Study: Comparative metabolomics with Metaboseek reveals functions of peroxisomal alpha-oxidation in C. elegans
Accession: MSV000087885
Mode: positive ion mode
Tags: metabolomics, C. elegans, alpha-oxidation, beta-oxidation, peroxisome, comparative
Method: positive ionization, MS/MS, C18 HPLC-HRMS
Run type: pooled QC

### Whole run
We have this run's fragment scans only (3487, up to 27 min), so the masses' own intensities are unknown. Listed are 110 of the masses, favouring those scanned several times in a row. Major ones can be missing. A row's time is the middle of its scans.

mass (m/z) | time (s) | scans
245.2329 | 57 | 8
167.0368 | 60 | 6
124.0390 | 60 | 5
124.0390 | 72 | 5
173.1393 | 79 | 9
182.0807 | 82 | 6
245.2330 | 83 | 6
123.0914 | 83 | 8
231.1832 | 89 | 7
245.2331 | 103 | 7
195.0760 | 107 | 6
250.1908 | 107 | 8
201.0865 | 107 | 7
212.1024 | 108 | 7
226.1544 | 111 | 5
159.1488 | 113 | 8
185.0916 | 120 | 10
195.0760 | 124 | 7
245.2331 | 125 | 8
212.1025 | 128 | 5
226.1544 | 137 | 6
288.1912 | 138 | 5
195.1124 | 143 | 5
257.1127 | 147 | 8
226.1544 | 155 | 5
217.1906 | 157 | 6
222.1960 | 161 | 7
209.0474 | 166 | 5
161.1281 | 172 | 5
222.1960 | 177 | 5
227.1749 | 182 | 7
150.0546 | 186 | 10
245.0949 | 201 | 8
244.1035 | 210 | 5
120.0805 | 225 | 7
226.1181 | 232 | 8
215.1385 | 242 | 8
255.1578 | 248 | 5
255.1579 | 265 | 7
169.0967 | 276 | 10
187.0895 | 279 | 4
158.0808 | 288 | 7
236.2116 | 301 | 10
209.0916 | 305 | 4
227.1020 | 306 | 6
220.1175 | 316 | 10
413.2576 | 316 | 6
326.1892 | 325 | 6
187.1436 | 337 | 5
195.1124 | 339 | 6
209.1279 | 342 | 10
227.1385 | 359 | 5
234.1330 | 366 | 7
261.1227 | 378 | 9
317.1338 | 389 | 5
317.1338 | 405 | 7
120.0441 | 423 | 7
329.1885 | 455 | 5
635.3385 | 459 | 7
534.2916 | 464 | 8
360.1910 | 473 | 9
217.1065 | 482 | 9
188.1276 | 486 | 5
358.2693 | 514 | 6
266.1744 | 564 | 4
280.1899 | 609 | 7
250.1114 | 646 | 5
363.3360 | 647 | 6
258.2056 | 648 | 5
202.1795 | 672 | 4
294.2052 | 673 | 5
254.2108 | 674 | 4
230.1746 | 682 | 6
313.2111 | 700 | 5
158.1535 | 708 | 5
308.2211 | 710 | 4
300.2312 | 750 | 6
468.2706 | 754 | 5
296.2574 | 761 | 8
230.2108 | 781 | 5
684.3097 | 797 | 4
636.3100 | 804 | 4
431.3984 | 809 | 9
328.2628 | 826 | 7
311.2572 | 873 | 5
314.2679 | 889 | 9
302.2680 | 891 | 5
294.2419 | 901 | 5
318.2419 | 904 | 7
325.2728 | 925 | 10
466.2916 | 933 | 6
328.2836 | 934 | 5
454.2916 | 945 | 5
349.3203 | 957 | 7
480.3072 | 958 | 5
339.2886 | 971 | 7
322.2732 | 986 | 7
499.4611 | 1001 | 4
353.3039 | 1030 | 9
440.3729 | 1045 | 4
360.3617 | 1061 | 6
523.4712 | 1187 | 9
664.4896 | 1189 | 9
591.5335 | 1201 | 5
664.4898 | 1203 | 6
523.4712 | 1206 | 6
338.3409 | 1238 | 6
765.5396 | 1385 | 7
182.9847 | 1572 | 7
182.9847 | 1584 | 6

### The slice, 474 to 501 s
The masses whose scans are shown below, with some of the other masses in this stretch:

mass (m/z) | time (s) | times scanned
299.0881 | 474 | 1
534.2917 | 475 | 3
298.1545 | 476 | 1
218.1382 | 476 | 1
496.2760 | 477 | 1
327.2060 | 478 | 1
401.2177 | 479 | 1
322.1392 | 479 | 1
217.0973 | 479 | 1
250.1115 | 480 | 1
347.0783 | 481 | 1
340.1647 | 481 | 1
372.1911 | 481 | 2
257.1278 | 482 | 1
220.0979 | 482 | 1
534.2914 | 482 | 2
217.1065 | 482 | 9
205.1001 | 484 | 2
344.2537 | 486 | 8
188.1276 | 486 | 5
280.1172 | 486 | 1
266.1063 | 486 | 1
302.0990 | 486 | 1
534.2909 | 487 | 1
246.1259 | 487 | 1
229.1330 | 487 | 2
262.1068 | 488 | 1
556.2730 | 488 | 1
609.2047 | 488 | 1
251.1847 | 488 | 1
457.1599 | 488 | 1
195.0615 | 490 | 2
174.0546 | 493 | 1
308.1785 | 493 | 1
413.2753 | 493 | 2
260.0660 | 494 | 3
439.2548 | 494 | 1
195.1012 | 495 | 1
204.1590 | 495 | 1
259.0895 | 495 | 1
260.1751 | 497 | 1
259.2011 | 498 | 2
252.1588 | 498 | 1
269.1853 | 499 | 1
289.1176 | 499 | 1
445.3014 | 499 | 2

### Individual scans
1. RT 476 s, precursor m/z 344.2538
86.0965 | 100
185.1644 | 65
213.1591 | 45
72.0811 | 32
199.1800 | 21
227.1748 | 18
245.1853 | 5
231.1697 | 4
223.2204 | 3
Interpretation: Tentatively Val-Leu-Ile, CCC(C)C(NC(=O)C(CC(C)C)NC(=O)C(N)C(C)C)C(=O)O or a related isomer (C17H33N3O4, [M+H]+). Likely class: Polypeptides.
Peaks:
- 72.0811: C4H10N+
- 86.0965: C5H12N+
- 185.1644: C10H21N2O+
- 199.1800: C11H23N2O+
- 213.1591: C11H21N2O2+
- 227.1748: C12H23N2O2+
- 245.1853: C12H25N2O3+ (C5H9NO lost)

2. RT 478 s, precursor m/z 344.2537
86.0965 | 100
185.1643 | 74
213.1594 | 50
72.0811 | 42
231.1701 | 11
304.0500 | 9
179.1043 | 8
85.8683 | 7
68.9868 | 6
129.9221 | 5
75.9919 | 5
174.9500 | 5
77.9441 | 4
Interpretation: Likely formula C17H33N3O4 ([M+H]+, ion C17H34N3O4+). Likely class: Polypeptides.
Peaks:
- 72.0811: C4H10N+
- 86.0965: C5H12N+
- 185.1643: C10H21N2O+
- 213.1594: C11H21N2O2+
- 231.1701: C11H23N2O3+
Candidates for C17H33N3O4 [M+H]+, with the chance of each:
- Val-Ile-Ile, CCC(C)C(NC(=O)C(NC(=O)C(N)C(C)C)C(C)CC)C(=O)O (0.06)
- Val-Ile-Leu, CCC(C)C(NC(=O)C(N)C(C)C)C(=O)NC(CC(C)C)C(=O)O (0.04)
- Val-Leu-Ile, CCC(C)C(NC(=O)C(CC(C)C)NC(=O)C(N)C(C)C)C(=O)O (0.03)
- none of these (0.87)

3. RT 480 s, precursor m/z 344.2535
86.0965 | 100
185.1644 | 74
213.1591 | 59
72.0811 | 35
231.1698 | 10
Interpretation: Likely formula C17H33N3O4 ([M+H]+, ion C17H34N3O4+). Likely class: Polypeptides.
Peaks:
- 72.0811: C4H10N+
- 86.0965: C5H12N+
- 185.1644: C10H21N2O+
- 213.1591: C11H21N2O2+
- 231.1698: C11H23N2O3+
Candidates for C17H33N3O4 [M+H]+, with the chance of each:
- Val-Ile-Ile, CCC(C)C(NC(=O)C(NC(=O)C(N)C(C)C)C(C)CC)C(=O)O (0.06)
- Val-Ile-Leu, CCC(C)C(NC(=O)C(N)C(C)C)C(=O)NC(CC(C)C)C(=O)O (0.04)
- Val-Leu-Ile, CCC(C)C(NC(=O)C(CC(C)C)NC(=O)C(N)C(C)C)C(=O)O (0.03)
- none of these (0.87)

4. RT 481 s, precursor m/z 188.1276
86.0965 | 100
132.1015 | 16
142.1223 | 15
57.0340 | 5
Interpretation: Likely formula C9H17NO3 ([M+H]+, ion C9H18NO3+). Likely class: Carboxylic acids and derivatives.
Peaks:
- 57.0340: C3H5O+
- 86.0965: C5H12N+
- 132.1015: C6H14NO2+ (C3H4O lost)
- 142.1223: C8H16NO+ (CH2O2 lost)
Candidates for C9H17NO3 [M+H]+, with the chance of each:
- 4-methyl-2-(propanoylamino)pentanoic acid, CCC(=O)NC(CC(C)C)C(=O)O (0.22)
- none of these (0.78)

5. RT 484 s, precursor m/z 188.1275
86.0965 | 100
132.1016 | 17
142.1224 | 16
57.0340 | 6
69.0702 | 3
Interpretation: Likely formula C9H17NO3 ([M+H]+, ion C9H18NO3+). Likely class: Carboxylic acids and derivatives.
Peaks:
- 57.0340: C3H5O+
- 86.0965: C5H12N+
- 132.1016: C6H14NO2+ (C3H4O lost)
- 142.1224: C8H16NO+ (CH2O2 lost)
Candidates for C9H17NO3 [M+H]+, with the chance of each:
- 4-methyl-2-(propanoylamino)pentanoic acid, CCC(=O)NC(CC(C)C)C(=O)O (0.22)
- none of these (0.78)

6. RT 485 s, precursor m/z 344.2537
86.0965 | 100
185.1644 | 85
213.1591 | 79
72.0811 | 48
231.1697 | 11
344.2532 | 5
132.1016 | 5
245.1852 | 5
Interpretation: Likely formula C17H33N3O4 ([M+H]+, ion C17H34N3O4+). Likely class: Polypeptides.
Peaks:
- 72.0811: C4H10N+
- 86.0965: C5H12N+
- 132.1016: C6H14NO2+
- 185.1644: C10H21N2O+
- 213.1591: C11H21N2O2+
- 231.1697: C11H23N2O3+
- 245.1852: C12H25N2O3+ (C5H9NO lost)
- 344.2532: C17H34N3O4+ precursor
Candidates for C17H33N3O4 [M+H]+, with the chance of each:
- Val-Ile-Ile, CCC(C)C(NC(=O)C(NC(=O)C(N)C(C)C)C(C)CC)C(=O)O (0.06)
- Val-Ile-Leu, CCC(C)C(NC(=O)C(N)C(C)C)C(=O)NC(CC(C)C)C(=O)O (0.04)
- Val-Leu-Ile, CCC(C)C(NC(=O)C(CC(C)C)NC(=O)C(N)C(C)C)C(=O)O (0.03)
- none of these (0.87)

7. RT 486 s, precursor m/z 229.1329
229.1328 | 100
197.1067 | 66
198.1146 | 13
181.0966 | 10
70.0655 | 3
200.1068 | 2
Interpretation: Composition C14H17N2O+; not identified further.
Peaks:
- 70.0655: C4H8N+
- 197.1067: C13H13N2+ (CH4O lost)
- 198.1146: C13H14N2+•
- 229.1328: C14H17N2O+ precursor

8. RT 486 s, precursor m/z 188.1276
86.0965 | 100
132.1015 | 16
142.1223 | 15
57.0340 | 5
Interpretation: Likely formula C9H17NO3 ([M+H]+, ion C9H18NO3+). Likely class: Carboxylic acids and derivatives.
Peaks:
- 57.0340: C3H5O+
- 86.0965: C5H12N+
- 132.1015: C6H14NO2+ (C3H4O lost)
- 142.1223: C8H16NO+ (CH2O2 lost)
Candidates for C9H17NO3 [M+H]+, with the chance of each:
- 4-methyl-2-(propanoylamino)pentanoic acid, CCC(=O)NC(CC(C)C)C(=O)O (0.22)
- none of these (0.78)

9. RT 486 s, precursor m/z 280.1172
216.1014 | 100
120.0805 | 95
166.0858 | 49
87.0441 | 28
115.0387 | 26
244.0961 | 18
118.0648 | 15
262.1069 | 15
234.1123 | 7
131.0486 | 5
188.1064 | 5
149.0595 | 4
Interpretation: Likely formula C14H17NO5 ([M+H]+, ion C14H18NO5+). Likely class: Carboxylic acids and derivatives.
Peaks:
- 87.0441: C4H7O2+
- 115.0387: C5H7O3+
- 118.0648: C8H8N+
- 120.0805: C8H10N+
- 131.0486: C9H7O+
- 166.0858: C9H12NO2+
- 188.1064: C12H14NO+ (C2H4O4 lost)
- 216.1014: C13H14NO2+ (CH2O2 + H2O lost)
- 234.1123: C13H16NO3+ (CH2O2 lost)
- 244.0961: C14H14NO3+ (2 H2O lost)
- 262.1069: C14H16NO4+ (H2O lost)
Candidates for C14H17NO5 [M+H]+, with the chance of each:
- 5-[[(1S)-1-carboxy-2-phenylethyl]amino]-5-oxopentanoic acid, O=C(O)CCCC(=O)NC(Cc1ccccc1)C(=O)O (0.14)
- CC(CC(=O)NC(Cc1ccccc1)C(=O)O)C(=O)O (in silico) (0.04)
- CC(CC(=O)O)C(=O)NC(Cc1ccccc1)C(=O)O (in silico) (0.04)
- none of these (0.78)

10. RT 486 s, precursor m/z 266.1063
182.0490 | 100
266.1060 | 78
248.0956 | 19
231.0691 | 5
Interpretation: Likely CSc1nc(NCC=C(C)CO)c2[nH]cnc2n1 (C11H15N5OS, [M+H]+). Likely class: Imidazopyrimidines.
Peaks:
- 182.0490: C6H8N5S+ (C5H8O lost)
- 231.0691: C11H11N4S+ (H2O + NH3 lost)
- 248.0956: C11H14N5S+ (H2O lost)
- 266.1060: C11H16N5OS+ precursor
Candidates for C11H15N5OS [M+H]+, with the chance of each:
- CSc1nc(NCC=C(C)CO)c2[nH]cnc2n1 (0.79)
- none of these (0.21)

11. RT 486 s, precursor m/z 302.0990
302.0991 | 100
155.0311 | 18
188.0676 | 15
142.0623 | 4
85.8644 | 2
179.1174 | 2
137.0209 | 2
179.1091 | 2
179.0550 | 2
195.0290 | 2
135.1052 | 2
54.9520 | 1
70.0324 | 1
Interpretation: Comes out with scan 9, and together they fit one molecule, C14H17NO5, as [M+H]+ there and [M+Na]+ here. The ion is then C14H17NNaO5+.
Peaks:
- 137.0209: C5H6NaO3+
- 142.0623: C8H9NNa+
- 155.0311: C5H8NaO4+
- 188.0676: C9H11NNaO2+
- 195.0290: C9H7O5+
- 302.0991: C14H17NNaO5+ precursor
Candidates for C14H17NO5 [M+Na]+, with the chance of each:
- 5-[[(1S)-1-carboxy-2-phenylethyl]amino]-5-oxopentanoic acid, O=C(O)CCCC(=O)NC(Cc1ccccc1)C(=O)O (0.17)
- none of these (0.83)

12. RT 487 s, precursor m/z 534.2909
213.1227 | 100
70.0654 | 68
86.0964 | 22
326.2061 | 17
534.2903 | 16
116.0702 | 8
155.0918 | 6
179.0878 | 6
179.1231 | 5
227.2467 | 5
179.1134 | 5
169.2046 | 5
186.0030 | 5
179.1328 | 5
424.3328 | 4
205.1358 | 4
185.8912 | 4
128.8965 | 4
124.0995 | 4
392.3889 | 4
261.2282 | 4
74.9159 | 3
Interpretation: Likely formula C26H39N5O7 ([M+H]+, ion C26H40N5O7+).
Peaks:
- 70.0654: C4H8N+
- 86.0964: C5H12N+
- 116.0702: C5H10NO2+
- 155.0918: C6H11N4O+
- 179.1134: C5H15N4O3+
- 186.0030: C6H4NO6+
- 213.1227: C10H17N2O3+
- 326.2061: C16H28N3O4+
- 534.2903: C26H40N5O7+ precursor

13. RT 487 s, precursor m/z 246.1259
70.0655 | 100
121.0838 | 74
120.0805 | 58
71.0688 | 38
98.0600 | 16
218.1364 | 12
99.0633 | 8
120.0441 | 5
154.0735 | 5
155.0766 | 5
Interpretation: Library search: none. No confident formula. Fragments with one fitting formula: 120.0805 C8H10N+, 98.0600 C5H8NO+, 70.0655 C4H8N+.

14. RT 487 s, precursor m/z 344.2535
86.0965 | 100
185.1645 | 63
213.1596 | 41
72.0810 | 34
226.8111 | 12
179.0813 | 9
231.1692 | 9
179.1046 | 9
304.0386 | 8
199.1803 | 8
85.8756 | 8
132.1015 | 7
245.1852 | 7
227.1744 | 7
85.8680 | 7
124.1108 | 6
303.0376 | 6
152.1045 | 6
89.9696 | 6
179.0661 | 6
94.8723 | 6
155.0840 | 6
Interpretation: Likely formula C17H33N3O4 ([M+H]+, ion C17H34N3O4+). Likely class: Polypeptides.
Peaks:
- 72.0810: C4H10N+
- 86.0965: C5H12N+
- 124.1108: C8H14N+
- 132.1015: C6H14NO2+
- 179.0813: C9H11N2O2+
- 185.1645: C10H21N2O+
- 199.1803: C11H23N2O+
- 213.1596: C11H21N2O2+
- 227.1744: C12H23N2O2+
- 231.1692: C11H23N2O3+
- 245.1852: C12H25N2O3+ (C5H9NO lost)
Candidates for C17H33N3O4 [M+H]+, with the chance of each:
- Val-Ile-Ile, CCC(C)C(NC(=O)C(NC(=O)C(N)C(C)C)C(C)CC)C(=O)O (0.06)
- Val-Ile-Leu, CCC(C)C(NC(=O)C(N)C(C)C)C(=O)NC(CC(C)C)C(=O)O (0.04)
- Val-Leu-Ile, CCC(C)C(NC(=O)C(CC(C)C)NC(=O)C(N)C(C)C)C(=O)O (0.03)
- none of these (0.87)

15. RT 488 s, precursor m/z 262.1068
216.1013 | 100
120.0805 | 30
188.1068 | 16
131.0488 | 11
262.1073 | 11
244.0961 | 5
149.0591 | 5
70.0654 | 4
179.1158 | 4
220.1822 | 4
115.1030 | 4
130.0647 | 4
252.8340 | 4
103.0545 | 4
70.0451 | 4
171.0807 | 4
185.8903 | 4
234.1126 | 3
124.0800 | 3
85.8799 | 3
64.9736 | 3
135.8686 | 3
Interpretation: Comes out with scan 9, and together they fit one molecule, C14H17NO5, as [M+H]+ there and [M+H-H2O]+ here. So this ion is probably C14H16NO4+.
Peaks:
- 70.0654: C4H8N+
- 120.0805: C8H10N+
- 131.0488: C9H7O+
- 149.0591: C9H9O2+
- 188.1068: C12H14NO+ (C2H2O3 lost)
- 216.1013: C13H14NO2+ (CH2O2 lost)
- 244.0961: C14H14NO3+ (H2O lost)
- 262.1073: C14H16NO4+ precursor

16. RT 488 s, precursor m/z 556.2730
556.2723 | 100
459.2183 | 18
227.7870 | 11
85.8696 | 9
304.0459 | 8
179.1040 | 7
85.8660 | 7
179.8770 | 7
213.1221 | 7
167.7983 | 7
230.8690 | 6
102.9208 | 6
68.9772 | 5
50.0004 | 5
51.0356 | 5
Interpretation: Appears at about the same time as scan 12, and together they fit one molecule, C26H39N5O7, as [M+H]+ there and [M+Na]+ here. So this ion is probably C26H39N5NaO7+.

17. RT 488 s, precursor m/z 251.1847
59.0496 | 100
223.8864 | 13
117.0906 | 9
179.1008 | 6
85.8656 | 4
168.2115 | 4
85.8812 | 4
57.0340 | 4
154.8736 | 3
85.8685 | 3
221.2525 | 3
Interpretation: Tentative composition C12H27O5+. This spectrum alone may not be enough to confirm it.
Peaks:
- 59.0496: C3H7O+
- 117.0906: C6H13O2+
Candidates for C12H26O5 [M+H]+, with the chance of each:
- Tetrapropylene glycol, CC(O)COC(C)COC(C)COC(C)CO (0.21)
- none of these (0.79)

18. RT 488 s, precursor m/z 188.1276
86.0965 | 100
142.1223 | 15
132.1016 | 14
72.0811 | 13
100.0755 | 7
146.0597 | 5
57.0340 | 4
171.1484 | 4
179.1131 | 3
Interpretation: Likely formula C9H17NO3 ([M+H]+, ion C9H18NO3+). Likely class: Carboxylic acids and derivatives.
Peaks:
- 57.0340: C3H5O+
- 72.0811: C4H10N+
- 86.0965: C5H12N+
- 100.0755: C5H10NO+ (C4H8O2 lost)
- 132.1016: C6H14NO2+ (C3H4O lost)
- 142.1223: C8H16NO+ (CH2O2 lost)

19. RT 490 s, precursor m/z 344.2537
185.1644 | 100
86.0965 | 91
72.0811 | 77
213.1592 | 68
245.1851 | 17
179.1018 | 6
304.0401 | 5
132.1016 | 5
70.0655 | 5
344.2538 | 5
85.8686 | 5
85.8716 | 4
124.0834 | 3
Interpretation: Likely formula C17H33N3O4 ([M+H]+, ion C17H34N3O4+). Likely class: Polypeptides.
Peaks:
- 70.0655: C4H8N+
- 72.0811: C4H10N+
- 86.0965: C5H12N+
- 132.1016: C6H14NO2+
- 179.1018: C6H15N2O4+
- 185.1644: C10H21N2O+
- 213.1592: C11H21N2O2+
- 245.1851: C12H25N2O3+ (C5H9NO lost)
- 344.2538: C17H34N3O4+ precursor
Candidates for C17H33N3O4 [M+H]+, with the chance of each:
- Val-Ile-Ile, CCC(C)C(NC(=O)C(NC(=O)C(N)C(C)C)C(C)CC)C(=O)O (0.06)
- Val-Ile-Leu, CCC(C)C(NC(=O)C(N)C(C)C)C(=O)NC(CC(C)C)C(=O)O (0.04)
- Val-Leu-Ile, CCC(C)C(NC(=O)C(CC(C)C)NC(=O)C(N)C(C)C)C(=O)O (0.03)
- none of these (0.87)

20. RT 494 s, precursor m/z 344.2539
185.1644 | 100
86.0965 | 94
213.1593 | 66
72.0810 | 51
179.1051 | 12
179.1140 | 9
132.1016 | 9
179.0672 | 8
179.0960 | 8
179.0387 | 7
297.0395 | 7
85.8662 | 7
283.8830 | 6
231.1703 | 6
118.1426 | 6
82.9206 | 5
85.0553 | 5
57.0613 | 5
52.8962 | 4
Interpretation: Likely formula C17H33N3O4 ([M+H]+, ion C17H34N3O4+). Likely class: Polypeptides.
Peaks:
- 72.0810: C4H10N+
- 86.0965: C5H12N+
- 132.1016: C6H14NO2+
- 179.1051: C9H13N3O+•
- 185.1644: C10H21N2O+
- 213.1593: C11H21N2O2+
- 231.1703: C11H23N2O3+
Candidates for C17H33N3O4 [M+H]+, with the chance of each:
- Val-Ile-Ile, CCC(C)C(NC(=O)C(NC(=O)C(N)C(C)C)C(C)CC)C(=O)O (0.06)
- Val-Ile-Leu, CCC(C)C(NC(=O)C(N)C(C)C)C(=O)NC(CC(C)C)C(=O)O (0.04)
- Val-Leu-Ile, CCC(C)C(NC(=O)C(CC(C)C)NC(=O)C(N)C(C)C)C(=O)O (0.03)
- none of these (0.87)

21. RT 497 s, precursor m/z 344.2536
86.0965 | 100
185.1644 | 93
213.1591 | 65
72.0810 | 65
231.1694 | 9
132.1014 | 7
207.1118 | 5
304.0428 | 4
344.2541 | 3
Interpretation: Likely formula C17H33N3O4 ([M+H]+, ion C17H34N3O4+). Likely class: Polypeptides.
Peaks:
- 72.0810: C4H10N+
- 86.0965: C5H12N+
- 132.1014: C6H14NO2+
- 185.1644: C10H21N2O+
- 213.1591: C11H21N2O2+
- 231.1694: C11H23N2O3+
- 344.2541: C17H34N3O4+ precursor
Candidates for C17H33N3O4 [M+H]+, with the chance of each:
- Val-Ile-Ile, CCC(C)C(NC(=O)C(NC(=O)C(N)C(C)C)C(C)CC)C(=O)O (0.06)
- Val-Ile-Leu, CCC(C)C(NC(=O)C(N)C(C)C)C(=O)NC(CC(C)C)C(=O)O (0.04)
- Val-Leu-Ile, CCC(C)C(NC(=O)C(CC(C)C)NC(=O)C(N)C(C)C)C(=O)O (0.03)
- none of these (0.87)

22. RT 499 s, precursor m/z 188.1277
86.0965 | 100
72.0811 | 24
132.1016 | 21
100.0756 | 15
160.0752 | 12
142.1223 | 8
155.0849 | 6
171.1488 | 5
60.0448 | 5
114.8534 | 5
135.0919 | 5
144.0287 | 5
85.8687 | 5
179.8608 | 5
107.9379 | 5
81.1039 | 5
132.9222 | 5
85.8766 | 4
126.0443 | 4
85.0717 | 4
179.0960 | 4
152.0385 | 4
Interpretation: Likely formula C9H17NO3 ([M+H]+, ion C9H18NO3+). Likely class: Carboxylic acids and derivatives.
Peaks:
- 60.0448: C2H6NO+
- 72.0811: C4H10N+
- 86.0965: C5H12N+
- 100.0756: C5H10NO+ (C4H8O2 lost)
- 132.1016: C6H14NO2+ (C3H4O lost)
- 142.1223: C8H16NO+ (CH2O2 lost)

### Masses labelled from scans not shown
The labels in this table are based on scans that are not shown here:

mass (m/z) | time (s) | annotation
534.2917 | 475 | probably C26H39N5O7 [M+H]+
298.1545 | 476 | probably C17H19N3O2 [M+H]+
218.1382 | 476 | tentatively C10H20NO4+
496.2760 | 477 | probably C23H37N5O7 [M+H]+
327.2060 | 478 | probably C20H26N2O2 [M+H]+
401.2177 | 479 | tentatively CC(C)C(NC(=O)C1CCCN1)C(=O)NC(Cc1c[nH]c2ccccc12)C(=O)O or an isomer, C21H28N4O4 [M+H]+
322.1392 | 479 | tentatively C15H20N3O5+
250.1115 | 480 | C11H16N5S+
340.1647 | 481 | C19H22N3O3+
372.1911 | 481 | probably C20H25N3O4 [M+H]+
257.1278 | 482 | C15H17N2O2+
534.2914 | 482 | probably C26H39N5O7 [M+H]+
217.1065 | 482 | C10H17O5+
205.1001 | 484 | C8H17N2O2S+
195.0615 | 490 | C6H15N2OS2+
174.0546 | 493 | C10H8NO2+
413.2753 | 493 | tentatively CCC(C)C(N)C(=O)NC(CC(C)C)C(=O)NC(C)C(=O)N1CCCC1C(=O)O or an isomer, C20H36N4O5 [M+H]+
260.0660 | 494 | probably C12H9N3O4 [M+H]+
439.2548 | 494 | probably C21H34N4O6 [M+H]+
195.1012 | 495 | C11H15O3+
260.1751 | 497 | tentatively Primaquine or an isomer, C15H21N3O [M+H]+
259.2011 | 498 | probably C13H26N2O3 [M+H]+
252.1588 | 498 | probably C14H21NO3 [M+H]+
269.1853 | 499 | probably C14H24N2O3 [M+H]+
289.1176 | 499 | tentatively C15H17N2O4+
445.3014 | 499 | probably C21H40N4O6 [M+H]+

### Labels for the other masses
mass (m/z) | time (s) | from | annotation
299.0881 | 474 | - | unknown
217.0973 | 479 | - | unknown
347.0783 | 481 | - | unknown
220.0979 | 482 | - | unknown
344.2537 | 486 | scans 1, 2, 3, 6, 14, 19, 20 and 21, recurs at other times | tentatively Val-Leu-Ile or an isomer, C17H33N3O4 [M+H]+ (perhaps background, or a peak's tail)
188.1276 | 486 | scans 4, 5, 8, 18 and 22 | probably C9H17NO3 [M+H]+
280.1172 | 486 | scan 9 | probably C14H17NO5 [M+H]+
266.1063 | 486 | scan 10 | likely CSc1nc(NCC=C(C)CO)c2[nH]cnc2n1, C11H15N5OS [M+H]+
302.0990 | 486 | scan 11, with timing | probably [M+Na]+ of the molecule that gives 280.1172 (C14H17NO5)
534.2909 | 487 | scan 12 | probably C26H39N5O7 [M+H]+
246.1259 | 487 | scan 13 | unknown
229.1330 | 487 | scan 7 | C14H17N2O+
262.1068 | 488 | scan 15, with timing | probably [M+H-H2O]+ of the molecule that gives 280.1172 (C14H17NO5)
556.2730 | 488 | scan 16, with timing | probably [M+Na]+ of the molecule that gives 534.2909 (C26H39N5O7)
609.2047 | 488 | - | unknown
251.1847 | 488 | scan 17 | tentatively C12H27O5+
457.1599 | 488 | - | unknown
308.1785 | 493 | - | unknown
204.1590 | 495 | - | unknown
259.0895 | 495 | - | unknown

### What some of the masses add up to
- At 486 s, 3 masses probably come from one molecule, C14H17NO5: 280.1172 [M+H]+, 302.0990 [M+Na]+ and 262.1068 [M+H-H2O]+.
- At 487 s, 2 masses probably come from one molecule, C26H39N5O7: 534.2909 [M+H]+ and 556.2730 [M+Na]+.